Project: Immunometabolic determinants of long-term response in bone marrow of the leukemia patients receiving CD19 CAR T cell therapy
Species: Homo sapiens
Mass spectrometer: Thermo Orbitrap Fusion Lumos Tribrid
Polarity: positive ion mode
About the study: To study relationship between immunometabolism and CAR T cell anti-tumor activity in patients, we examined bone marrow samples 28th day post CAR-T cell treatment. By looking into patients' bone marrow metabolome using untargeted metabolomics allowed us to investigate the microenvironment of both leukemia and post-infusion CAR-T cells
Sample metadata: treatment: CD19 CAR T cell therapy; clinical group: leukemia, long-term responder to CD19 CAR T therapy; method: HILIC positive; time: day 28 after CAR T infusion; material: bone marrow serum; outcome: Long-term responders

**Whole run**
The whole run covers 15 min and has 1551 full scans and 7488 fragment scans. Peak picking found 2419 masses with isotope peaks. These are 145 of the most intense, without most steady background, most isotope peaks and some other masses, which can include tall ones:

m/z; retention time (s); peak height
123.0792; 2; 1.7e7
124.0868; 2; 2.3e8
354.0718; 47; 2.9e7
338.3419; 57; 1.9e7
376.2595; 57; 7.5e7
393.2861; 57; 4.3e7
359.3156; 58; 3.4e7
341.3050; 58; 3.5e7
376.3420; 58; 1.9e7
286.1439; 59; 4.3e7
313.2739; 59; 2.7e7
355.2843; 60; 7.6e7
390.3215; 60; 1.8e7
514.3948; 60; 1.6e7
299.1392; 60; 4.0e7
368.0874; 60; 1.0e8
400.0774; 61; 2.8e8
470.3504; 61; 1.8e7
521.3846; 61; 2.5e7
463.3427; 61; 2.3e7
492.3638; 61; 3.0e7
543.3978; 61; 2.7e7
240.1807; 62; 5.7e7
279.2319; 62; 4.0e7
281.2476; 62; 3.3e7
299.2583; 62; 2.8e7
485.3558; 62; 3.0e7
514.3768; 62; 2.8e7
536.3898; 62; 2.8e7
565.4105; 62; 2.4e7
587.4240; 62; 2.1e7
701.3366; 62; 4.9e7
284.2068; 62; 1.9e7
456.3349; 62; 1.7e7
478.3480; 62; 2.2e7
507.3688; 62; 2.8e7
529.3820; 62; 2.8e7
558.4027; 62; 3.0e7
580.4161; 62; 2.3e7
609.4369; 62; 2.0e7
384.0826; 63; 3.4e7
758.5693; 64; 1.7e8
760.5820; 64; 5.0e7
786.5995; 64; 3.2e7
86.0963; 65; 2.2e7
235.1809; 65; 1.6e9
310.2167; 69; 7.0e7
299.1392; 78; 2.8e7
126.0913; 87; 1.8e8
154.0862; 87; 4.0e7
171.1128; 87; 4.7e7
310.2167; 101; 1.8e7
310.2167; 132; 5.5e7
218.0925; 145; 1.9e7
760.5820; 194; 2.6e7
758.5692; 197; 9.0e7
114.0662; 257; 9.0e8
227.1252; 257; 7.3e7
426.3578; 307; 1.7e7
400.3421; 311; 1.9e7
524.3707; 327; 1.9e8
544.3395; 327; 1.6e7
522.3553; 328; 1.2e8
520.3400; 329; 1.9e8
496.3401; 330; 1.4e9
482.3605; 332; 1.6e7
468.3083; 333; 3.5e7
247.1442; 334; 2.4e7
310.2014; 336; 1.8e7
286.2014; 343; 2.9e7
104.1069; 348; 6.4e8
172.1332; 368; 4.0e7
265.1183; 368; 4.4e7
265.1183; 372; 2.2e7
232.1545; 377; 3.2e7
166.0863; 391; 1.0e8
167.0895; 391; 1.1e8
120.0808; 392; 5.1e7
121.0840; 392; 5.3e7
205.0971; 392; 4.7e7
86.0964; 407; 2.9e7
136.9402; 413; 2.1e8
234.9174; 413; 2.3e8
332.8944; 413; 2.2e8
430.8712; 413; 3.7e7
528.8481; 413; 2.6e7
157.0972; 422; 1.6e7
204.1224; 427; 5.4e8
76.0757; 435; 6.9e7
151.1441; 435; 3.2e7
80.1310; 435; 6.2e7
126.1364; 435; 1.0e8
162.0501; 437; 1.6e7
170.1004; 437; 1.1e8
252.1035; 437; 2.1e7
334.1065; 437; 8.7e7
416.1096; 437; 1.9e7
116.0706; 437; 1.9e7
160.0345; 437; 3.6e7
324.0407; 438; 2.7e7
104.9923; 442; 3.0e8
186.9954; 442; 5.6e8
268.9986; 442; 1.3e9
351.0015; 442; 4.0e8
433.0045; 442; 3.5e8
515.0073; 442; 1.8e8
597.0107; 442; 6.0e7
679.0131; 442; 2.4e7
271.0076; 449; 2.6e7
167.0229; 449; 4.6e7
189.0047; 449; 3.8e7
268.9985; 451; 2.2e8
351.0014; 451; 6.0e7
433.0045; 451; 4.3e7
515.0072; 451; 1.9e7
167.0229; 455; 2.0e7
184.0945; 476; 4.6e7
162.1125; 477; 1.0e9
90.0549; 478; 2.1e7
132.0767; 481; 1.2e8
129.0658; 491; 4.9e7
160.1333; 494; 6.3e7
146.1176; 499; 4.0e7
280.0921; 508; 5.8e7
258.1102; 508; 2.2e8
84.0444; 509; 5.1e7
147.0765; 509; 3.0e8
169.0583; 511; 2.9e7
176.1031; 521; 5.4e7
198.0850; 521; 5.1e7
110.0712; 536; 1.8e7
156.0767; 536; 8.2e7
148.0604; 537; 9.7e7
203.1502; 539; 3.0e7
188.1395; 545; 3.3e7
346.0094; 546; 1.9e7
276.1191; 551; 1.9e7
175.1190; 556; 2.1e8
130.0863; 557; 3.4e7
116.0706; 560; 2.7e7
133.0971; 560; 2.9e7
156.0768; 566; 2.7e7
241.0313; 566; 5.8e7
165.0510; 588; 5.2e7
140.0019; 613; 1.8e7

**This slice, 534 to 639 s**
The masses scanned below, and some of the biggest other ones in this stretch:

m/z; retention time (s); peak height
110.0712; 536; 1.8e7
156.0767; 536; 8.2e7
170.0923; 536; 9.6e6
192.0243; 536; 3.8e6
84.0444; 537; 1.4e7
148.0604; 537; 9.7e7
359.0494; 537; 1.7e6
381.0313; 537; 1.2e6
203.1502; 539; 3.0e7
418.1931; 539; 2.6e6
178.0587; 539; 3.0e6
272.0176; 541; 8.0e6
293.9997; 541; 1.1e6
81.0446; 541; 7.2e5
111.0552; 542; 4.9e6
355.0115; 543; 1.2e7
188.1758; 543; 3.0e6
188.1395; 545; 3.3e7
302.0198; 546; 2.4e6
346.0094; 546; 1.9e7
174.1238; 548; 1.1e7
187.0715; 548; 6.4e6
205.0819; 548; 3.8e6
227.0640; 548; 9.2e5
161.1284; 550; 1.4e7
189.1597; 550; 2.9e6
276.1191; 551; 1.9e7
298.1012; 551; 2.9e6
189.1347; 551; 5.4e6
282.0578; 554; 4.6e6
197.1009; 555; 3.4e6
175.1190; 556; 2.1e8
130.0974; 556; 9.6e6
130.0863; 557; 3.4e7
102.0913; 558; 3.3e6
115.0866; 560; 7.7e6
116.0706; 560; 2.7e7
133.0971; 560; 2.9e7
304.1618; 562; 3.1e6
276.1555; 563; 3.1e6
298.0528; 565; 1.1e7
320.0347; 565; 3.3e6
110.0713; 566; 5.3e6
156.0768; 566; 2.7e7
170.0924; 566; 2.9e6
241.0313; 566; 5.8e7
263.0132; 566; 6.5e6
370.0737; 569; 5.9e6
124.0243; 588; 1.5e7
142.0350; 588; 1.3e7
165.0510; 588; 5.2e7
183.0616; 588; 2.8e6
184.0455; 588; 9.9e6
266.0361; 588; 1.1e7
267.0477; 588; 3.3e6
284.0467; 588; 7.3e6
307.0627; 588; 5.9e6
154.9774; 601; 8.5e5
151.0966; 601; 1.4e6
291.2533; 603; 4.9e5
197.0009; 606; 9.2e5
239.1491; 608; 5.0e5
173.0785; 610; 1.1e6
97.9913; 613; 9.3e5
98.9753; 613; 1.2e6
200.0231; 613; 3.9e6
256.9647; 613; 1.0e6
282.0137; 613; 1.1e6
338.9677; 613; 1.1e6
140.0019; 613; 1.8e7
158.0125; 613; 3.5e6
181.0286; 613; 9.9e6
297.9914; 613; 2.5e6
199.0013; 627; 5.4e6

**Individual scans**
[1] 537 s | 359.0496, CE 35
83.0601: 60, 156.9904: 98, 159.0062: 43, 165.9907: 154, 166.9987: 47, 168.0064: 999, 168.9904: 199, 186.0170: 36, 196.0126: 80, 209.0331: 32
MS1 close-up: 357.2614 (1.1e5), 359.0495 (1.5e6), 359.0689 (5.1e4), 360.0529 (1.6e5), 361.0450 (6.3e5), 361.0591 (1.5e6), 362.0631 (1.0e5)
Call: By mass alone: 83.0601 C4H7N2+. Formula candidates: C10H12N6O7P+ 0.09.

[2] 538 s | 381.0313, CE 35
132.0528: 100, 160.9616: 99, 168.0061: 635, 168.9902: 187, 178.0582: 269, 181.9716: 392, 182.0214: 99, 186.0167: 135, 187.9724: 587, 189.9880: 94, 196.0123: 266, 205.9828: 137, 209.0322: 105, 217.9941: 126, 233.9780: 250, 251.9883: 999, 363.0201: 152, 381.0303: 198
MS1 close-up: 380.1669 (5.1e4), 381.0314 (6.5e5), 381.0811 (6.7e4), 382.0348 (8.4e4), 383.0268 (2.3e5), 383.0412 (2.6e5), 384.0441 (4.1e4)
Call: Mass differences fit H2O to 363.0201, C5H7NO3 to 251.9883.

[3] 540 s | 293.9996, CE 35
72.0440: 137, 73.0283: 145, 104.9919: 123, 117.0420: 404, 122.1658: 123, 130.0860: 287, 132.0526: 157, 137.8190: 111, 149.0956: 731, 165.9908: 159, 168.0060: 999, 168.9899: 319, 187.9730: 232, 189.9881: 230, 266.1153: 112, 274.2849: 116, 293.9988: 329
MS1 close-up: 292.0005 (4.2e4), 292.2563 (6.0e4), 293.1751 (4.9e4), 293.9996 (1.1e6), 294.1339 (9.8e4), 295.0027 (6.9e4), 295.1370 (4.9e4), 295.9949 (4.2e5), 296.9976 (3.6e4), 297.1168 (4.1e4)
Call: By mass alone: 73.0283 C3H5O2+, 72.0440 C3H6NO+.

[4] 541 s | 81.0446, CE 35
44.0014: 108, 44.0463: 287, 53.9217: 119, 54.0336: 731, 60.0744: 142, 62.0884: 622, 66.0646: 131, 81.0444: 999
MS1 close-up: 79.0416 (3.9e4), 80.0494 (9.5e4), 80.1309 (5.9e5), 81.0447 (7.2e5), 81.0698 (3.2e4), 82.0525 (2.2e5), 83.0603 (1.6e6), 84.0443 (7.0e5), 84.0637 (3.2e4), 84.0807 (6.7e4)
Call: Best ion formula, uncertain: C4H5N2+. Possibly formed in the source.

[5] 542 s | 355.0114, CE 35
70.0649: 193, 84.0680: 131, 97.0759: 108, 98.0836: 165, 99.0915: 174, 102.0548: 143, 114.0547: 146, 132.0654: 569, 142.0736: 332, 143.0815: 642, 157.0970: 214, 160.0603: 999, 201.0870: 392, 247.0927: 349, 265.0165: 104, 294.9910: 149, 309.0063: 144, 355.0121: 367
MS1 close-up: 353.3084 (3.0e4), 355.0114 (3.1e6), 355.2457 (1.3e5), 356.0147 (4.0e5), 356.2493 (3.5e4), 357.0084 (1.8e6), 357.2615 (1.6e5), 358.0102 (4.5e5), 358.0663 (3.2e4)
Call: By mass alone: 143.0815 C6H11N2O2+, 132.0654 C5H10NO3+, 114.0547 C5H8NO2+, 102.0548 C4H8NO2+, 99.0915 C5H11N2+, 97.0759 C5H9N2+, 70.0649 C4H8N+.

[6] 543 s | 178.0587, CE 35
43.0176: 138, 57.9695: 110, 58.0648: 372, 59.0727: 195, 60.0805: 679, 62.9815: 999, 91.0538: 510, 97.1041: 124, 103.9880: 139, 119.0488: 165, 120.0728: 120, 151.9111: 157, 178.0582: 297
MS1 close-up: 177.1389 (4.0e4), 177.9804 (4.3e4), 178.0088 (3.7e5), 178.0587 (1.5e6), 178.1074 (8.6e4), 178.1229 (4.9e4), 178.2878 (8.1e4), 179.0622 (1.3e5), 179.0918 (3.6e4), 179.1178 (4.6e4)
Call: The ion is C6H9N3NaO2+. This scan alone may not settle the call. Much of the strong signal is not assigned to this ion.

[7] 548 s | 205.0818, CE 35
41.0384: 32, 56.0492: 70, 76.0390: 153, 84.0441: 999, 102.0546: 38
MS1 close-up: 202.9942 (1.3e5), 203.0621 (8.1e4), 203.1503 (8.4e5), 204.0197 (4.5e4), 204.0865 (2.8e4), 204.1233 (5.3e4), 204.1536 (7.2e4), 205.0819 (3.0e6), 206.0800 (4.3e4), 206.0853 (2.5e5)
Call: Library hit: Glutamylglycine; C7H12N2O5; [M+H]+; NC(CCC(=O)NCC(=O)O)C(=O)O.
Assigned peaks:
  m/z 102.0546 C4H8NO2+
  m/z 84.0441 C4H6NO+
  m/z 76.0390 C2H6NO2+
  m/z 56.0492 C3H6N+
  m/z 41.0384 C3H5+

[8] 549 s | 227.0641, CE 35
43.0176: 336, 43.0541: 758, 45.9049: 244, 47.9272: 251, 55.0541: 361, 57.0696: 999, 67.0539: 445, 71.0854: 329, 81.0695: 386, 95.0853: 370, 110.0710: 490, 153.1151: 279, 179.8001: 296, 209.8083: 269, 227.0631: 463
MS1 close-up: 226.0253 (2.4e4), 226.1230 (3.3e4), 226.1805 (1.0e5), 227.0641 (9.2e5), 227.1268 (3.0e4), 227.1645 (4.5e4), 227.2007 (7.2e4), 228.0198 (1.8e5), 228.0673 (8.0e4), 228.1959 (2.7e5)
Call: Appears at about the same time as scan 7, and together they fit one molecule, C7H12N2O5, as [M+H]+ there and [M+Na]+ here. The ion is then C7H12N2NaO5+.
Assigned peaks:
  m/z 227.0631 precursor
  m/z 95.0853 C7H11+
  m/z 81.0695 C6H9+
  m/z 71.0854 C5H11+
  m/z 67.0539 C5H7+
  m/z 57.0696 C4H9+
  m/z 55.0541 C4H7+
  m/z 43.0541 C3H7+
  m/z 43.0176 C2H3O+

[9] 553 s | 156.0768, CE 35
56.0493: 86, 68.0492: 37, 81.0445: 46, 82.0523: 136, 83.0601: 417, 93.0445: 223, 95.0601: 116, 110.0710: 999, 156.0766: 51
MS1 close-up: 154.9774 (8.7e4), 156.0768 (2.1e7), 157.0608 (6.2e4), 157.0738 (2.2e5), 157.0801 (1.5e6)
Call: Neutral formula C6H9N3O2 ([M+H]+); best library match histidine, SMILES NC(Cc1cnc[nH]1)C(=O)O.
Assigned peaks:
  m/z 156.0766 precursor
  m/z 110.0710 C5H8N3+ histidine immonium
  m/z 95.0601 C5H7N2+ (CH3NO2 lost)
  m/z 93.0445 C5H5N2+ (CH5NO2 lost)
  m/z 83.0601 C4H7N2+ (C2H3NO2 lost)
  m/z 81.0445 C4H5N2+ (C2H5NO2 lost)
  m/z 68.0492 C4H6N+ (C2H4N2O2 lost)
  m/z 56.0493 C3H6N+

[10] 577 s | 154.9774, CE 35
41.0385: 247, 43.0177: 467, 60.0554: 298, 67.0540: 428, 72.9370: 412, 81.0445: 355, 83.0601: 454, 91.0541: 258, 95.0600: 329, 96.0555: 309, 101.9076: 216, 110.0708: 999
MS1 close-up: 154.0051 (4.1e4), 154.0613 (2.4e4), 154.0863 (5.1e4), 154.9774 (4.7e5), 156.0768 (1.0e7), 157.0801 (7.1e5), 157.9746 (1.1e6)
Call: Unassigned.

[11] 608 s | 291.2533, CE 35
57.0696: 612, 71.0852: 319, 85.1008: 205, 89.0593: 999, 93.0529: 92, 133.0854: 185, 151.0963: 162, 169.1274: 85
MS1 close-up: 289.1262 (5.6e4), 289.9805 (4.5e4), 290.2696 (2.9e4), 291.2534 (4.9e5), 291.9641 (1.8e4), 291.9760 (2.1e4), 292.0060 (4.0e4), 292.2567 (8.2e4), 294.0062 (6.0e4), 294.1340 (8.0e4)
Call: [M+H]+ of C16H34O4; probably 2-[2-(2-decoxyethoxy)ethoxy]ethanol, CCCCCCCCCCOCCOCCOCCO or a near isomer. Class: Organooxygen compounds.
Assigned peaks:
  m/z 151.0963 C6H15O4+
  m/z 85.1008 C6H13+
  m/z 71.0852 C5H11+
  m/z 57.0696 C4H9+

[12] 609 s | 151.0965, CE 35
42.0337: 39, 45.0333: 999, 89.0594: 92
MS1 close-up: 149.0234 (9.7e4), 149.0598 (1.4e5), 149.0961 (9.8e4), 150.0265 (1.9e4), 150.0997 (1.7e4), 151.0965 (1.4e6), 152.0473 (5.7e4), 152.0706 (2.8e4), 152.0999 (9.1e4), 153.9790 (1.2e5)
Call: [M+H]+ of C6H14O4, probably Triethylene glycol, OCCOCCOCCO. Class: Organooxygen compounds.
Assigned peaks:
  m/z 89.0594 C4H9O2+ (C2H6O2 lost)
  m/z 45.0333 C2H5O+
Candidates for C6H14O4 [M+H]+, with the chance of each:
  Triethylene glycol, OCCOCCOCCO 0.77
  none of these 0.23

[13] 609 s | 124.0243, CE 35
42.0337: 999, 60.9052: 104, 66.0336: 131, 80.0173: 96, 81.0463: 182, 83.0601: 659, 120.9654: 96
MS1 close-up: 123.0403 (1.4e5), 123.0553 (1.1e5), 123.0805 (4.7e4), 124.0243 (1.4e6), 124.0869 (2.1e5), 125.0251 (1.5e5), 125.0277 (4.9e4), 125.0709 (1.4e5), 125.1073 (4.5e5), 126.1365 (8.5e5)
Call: Unknown.

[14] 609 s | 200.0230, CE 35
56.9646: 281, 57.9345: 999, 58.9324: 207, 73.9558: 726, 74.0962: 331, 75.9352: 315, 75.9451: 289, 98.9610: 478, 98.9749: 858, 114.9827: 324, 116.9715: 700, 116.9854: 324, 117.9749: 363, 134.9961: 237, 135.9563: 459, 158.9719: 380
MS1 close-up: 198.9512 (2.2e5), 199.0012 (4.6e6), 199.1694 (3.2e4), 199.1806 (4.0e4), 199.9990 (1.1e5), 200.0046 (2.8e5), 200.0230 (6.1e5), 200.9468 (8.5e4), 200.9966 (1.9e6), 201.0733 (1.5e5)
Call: Reads as inorganic or metal-containing ion.

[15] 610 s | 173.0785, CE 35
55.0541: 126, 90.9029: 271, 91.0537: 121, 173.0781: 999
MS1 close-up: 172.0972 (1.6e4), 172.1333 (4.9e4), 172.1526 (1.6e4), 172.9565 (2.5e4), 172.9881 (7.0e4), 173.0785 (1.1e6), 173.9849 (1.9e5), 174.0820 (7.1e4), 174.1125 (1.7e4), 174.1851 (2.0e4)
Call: The ion is C6H14NaO4+. This ion alone may not settle the call.

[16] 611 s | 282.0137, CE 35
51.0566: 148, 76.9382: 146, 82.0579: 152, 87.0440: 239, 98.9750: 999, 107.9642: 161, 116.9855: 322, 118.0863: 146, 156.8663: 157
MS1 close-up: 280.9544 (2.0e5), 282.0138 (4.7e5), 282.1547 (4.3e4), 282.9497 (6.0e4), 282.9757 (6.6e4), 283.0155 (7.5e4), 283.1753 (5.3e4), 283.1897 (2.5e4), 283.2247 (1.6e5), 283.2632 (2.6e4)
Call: Reads as inorganic or metal-containing ion.

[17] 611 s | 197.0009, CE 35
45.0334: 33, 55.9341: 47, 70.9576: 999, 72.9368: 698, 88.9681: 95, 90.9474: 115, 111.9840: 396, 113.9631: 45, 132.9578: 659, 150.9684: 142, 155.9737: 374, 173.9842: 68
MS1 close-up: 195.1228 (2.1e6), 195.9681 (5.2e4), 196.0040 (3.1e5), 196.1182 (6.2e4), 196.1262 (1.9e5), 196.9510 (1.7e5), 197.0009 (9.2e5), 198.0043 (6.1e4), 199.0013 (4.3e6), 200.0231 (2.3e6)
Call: Reads as inorganic or metal-containing ion.

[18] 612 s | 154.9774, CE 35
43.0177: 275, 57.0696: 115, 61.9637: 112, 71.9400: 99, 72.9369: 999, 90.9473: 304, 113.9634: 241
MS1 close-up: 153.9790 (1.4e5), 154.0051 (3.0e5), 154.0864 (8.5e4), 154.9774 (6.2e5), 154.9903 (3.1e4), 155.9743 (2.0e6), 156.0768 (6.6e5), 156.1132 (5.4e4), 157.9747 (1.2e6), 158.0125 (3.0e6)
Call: Reads as inorganic or metal-containing ion.

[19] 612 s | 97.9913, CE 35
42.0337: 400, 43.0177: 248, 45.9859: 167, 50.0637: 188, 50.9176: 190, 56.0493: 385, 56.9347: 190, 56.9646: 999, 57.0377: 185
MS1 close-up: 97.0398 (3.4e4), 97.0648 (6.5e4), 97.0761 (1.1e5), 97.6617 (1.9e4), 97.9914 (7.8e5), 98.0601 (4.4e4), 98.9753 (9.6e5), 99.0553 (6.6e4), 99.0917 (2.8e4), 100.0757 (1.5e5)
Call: No annotation.

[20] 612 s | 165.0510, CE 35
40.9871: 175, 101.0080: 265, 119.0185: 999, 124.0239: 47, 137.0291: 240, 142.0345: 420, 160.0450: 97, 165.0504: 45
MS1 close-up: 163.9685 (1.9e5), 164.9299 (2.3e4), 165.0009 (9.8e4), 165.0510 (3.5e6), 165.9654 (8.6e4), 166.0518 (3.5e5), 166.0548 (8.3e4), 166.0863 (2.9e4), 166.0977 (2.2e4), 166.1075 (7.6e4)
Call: Probably not a sample metabolite as such: magnesium adduct ion, MgC6H9N2O2+.

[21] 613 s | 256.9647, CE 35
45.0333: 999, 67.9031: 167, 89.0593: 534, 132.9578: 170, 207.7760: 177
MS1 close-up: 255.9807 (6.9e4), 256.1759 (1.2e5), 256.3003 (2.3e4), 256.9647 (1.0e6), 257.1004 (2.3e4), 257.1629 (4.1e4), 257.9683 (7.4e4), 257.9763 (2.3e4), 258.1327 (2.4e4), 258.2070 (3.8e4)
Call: By mass alone: 45.0333 C2H5O+.

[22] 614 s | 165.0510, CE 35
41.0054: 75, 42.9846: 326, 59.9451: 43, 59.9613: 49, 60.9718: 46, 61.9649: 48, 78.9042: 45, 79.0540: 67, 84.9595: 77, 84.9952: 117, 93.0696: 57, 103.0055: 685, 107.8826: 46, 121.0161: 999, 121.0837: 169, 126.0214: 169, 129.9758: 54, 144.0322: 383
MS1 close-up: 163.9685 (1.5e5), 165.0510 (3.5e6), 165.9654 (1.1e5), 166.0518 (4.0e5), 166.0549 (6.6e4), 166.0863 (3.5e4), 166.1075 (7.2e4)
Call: Probably not a sample metabolite as such: magnesium adduct ion, MgC6H9N2O2+. This scan alone may not settle the call.

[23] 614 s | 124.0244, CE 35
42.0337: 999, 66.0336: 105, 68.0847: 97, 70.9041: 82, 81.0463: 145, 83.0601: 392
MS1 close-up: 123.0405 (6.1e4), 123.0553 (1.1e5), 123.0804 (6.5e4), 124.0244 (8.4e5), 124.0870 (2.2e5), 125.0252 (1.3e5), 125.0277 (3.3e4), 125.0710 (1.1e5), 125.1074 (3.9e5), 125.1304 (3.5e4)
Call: Not annotated.

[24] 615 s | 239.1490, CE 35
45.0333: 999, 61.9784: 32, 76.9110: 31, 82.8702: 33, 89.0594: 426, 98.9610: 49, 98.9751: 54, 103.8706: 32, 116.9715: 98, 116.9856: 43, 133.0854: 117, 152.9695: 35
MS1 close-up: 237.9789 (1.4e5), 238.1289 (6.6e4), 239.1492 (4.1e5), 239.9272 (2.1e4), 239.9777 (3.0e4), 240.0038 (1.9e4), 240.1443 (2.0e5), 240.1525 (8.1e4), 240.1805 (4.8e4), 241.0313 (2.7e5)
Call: Best ion formula, uncertain: C10H23O6+. This spectrum alone may not be enough to confirm it.
Assigned peaks:
  m/z 133.0854 C6H13O3+
  m/z 89.0594 C4H9O2+
  m/z 45.0333 C2H5O+
Candidates for C10H22O6 [M+H]+, with the chance of each:
  pentaethylene glycol, OCCOCCOCCOCCOCCO 0.47
  none of these 0.53

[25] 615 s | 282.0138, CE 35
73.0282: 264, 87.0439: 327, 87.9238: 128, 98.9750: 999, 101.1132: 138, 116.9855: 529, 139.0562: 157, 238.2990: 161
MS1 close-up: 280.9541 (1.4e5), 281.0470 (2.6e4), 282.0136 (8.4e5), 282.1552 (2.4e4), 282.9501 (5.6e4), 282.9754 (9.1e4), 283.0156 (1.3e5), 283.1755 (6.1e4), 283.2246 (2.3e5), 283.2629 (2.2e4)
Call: Reads as inorganic or metal-containing ion.

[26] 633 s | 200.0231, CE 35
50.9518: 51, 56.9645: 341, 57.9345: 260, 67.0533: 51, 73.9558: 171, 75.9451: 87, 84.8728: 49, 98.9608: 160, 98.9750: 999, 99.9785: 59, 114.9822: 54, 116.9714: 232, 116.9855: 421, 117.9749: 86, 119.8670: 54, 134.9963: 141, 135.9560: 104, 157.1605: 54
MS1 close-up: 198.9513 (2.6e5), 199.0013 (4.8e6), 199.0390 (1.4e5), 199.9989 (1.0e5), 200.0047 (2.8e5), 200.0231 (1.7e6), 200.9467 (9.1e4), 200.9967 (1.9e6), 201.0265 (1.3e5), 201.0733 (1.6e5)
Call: Reads as inorganic or metal-containing ion.

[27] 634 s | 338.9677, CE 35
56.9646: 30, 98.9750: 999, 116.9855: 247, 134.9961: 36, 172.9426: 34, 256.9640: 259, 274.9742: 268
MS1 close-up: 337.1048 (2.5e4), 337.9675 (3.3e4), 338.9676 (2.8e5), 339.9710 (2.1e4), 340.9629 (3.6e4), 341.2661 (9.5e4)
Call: Reads as inorganic or metal-containing ion.

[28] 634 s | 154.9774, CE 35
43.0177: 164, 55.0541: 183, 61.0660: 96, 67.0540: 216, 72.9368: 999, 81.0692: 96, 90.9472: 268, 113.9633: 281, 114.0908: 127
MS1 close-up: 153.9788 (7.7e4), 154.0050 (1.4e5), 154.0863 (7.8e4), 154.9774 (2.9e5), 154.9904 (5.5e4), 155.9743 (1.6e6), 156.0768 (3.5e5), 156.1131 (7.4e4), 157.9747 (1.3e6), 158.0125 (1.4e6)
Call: Reads as inorganic or metal-containing ion.

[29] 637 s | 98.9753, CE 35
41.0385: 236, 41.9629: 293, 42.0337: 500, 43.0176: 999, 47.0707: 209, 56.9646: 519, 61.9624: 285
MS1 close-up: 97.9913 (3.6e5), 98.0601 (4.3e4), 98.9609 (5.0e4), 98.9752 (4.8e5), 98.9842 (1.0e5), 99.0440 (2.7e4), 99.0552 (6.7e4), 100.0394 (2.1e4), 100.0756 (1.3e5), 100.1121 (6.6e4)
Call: Mass differences fit C2H2O to 56.9646.

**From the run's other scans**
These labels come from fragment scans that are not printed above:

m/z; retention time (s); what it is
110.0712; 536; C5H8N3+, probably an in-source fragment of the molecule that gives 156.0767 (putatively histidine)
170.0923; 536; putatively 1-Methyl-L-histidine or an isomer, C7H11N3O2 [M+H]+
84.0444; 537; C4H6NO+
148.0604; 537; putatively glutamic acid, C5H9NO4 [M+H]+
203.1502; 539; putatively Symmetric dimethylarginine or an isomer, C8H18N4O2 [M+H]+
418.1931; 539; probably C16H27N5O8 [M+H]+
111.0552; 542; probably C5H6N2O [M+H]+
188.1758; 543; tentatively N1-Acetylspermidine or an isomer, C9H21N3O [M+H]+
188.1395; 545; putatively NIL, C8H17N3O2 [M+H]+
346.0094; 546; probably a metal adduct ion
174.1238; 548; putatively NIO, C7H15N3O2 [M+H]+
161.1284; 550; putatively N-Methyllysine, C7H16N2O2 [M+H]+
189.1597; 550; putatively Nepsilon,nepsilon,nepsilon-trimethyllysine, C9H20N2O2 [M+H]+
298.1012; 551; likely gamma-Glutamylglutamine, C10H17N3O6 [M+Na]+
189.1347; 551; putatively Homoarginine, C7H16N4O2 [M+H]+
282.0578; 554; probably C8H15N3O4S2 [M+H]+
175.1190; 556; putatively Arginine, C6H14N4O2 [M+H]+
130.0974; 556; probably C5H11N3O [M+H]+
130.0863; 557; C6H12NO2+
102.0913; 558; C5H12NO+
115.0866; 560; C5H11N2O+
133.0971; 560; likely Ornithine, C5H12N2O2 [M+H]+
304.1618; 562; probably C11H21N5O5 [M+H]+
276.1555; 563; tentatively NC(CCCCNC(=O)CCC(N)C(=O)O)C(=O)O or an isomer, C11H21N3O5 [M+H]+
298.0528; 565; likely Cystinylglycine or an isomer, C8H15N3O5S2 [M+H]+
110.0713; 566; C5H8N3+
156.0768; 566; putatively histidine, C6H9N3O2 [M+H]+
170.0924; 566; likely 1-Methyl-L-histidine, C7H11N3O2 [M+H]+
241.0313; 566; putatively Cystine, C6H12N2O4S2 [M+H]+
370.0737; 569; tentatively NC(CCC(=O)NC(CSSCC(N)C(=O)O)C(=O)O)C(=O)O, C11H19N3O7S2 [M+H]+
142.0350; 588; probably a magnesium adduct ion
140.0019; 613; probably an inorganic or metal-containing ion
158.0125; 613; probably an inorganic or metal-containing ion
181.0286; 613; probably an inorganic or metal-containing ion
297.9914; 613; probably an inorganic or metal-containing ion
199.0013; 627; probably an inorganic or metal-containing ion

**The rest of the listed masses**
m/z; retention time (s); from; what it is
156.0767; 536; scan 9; putatively histidine, C6H9N3O2 [M+H]+
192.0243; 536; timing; probably [M+2Na-H]+ of the molecule that gives 148.0604 (putatively glutamic acid)
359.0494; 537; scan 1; not assigned
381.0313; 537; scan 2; not assigned
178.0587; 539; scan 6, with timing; probably [M+Na]+ of the molecule that gives 156.0767 (putatively histidine)
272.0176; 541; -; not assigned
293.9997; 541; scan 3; not assigned
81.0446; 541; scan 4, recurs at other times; tentatively C4H5N2+ (perhaps background, or a peak's tail)
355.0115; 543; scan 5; not assigned
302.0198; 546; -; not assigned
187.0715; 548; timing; probably [M+H-H2O]+ of the molecule that gives 205.0819 (putatively Glutamylglycine)
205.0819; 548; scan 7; putatively Glutamylglycine, C7H12N2O5 [M+H]+
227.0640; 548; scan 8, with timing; probably [M+Na]+ of the molecule that gives 205.0819 (putatively Glutamylglycine)
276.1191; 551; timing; probably [M+H]+ of the molecule that gives 298.1012 (likely gamma-Glutamylglutamine)
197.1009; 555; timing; probably [M+Na]+ of the molecule that gives 175.1190 (putatively Arginine)
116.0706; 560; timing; probably [M+H-NH3]+ of the molecule that gives 133.0971 (likely Ornithine)
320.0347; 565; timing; probably [M+Na]+ of the molecule that gives 298.0528 (likely Cystinylglycine or an isomer)
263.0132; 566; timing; probably [M+Na]+ of the molecule that gives 241.0313 (putatively Cystine)
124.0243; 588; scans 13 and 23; not assigned
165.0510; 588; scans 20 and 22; probably a magnesium adduct ion
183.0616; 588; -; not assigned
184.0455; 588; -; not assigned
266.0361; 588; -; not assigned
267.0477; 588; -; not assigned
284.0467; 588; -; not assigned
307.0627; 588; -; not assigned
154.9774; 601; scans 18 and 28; probably an inorganic or metal-containing ion
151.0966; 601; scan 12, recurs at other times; likely Triethylene glycol, C6H14O4 [M+H]+, usually a lab contaminant (perhaps background, or a peak's tail)
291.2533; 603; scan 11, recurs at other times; likely 2-[2-(2-decoxyethoxy)ethoxy]ethanol or an isomer, C16H34O4 [M+H]+, usually a lab contaminant (perhaps background, or a peak's tail)
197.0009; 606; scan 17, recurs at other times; probably an inorganic or metal-containing ion (perhaps background, or a peak's tail)
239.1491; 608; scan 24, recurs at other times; tentatively C10H23O6+ (perhaps background, or a peak's tail)
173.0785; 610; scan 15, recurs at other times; probably C6H14NaO4+ (perhaps background, or a peak's tail)
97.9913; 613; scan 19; not assigned
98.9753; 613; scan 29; not assigned
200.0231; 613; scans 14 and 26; probably an inorganic or metal-containing ion
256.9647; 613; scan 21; not assigned
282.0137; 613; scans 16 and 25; probably an inorganic or metal-containing ion
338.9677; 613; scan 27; probably an inorganic or metal-containing ion

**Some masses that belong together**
- At 536 s, 3 masses probably come from one molecule, putatively histidine (C6H9N3O2): 156.0767 [M+H]+, 178.0587 [M+Na]+ and 110.0712 fragment.
- At 537 s, 2 masses probably come from one molecule, putatively glutamic acid (C5H9NO4): 148.0604 [M+H]+ and 192.0243 [M+2Na-H]+.
- At 548 s, 3 masses probably come from one molecule, putatively Glutamylglycine (C7H12N2O5): 205.0819 [M+H]+, 227.0640 [M+Na]+ and 187.0715 [M+H-H2O]+.
- At 551 s, 2 masses probably come from one molecule, likely gamma-Glutamylglutamine (C10H17N3O6): 298.1012 [M+Na]+ and 276.1191 [M+H]+.
- At 556 s, 2 masses probably come from one molecule, putatively Arginine (C6H14N4O2): 175.1190 [M+H]+ and 197.1009 [M+Na]+.
- At 560 s, 2 masses probably come from one molecule, likely Ornithine (C5H12N2O2): 133.0971 [M+H]+ and 116.0706 [M+H-NH3]+.
- At 565 s, 2 masses probably come from one molecule, likely Cystinylglycine or an isomer (C8H15N3O5S2): 298.0528 [M+H]+ and 320.0347 [M+Na]+.
- At 566 s, 2 masses probably come from one molecule, putatively Cystine (C6H12N2O4S2): 241.0313 [M+H]+ and 263.0132 [M+Na]+.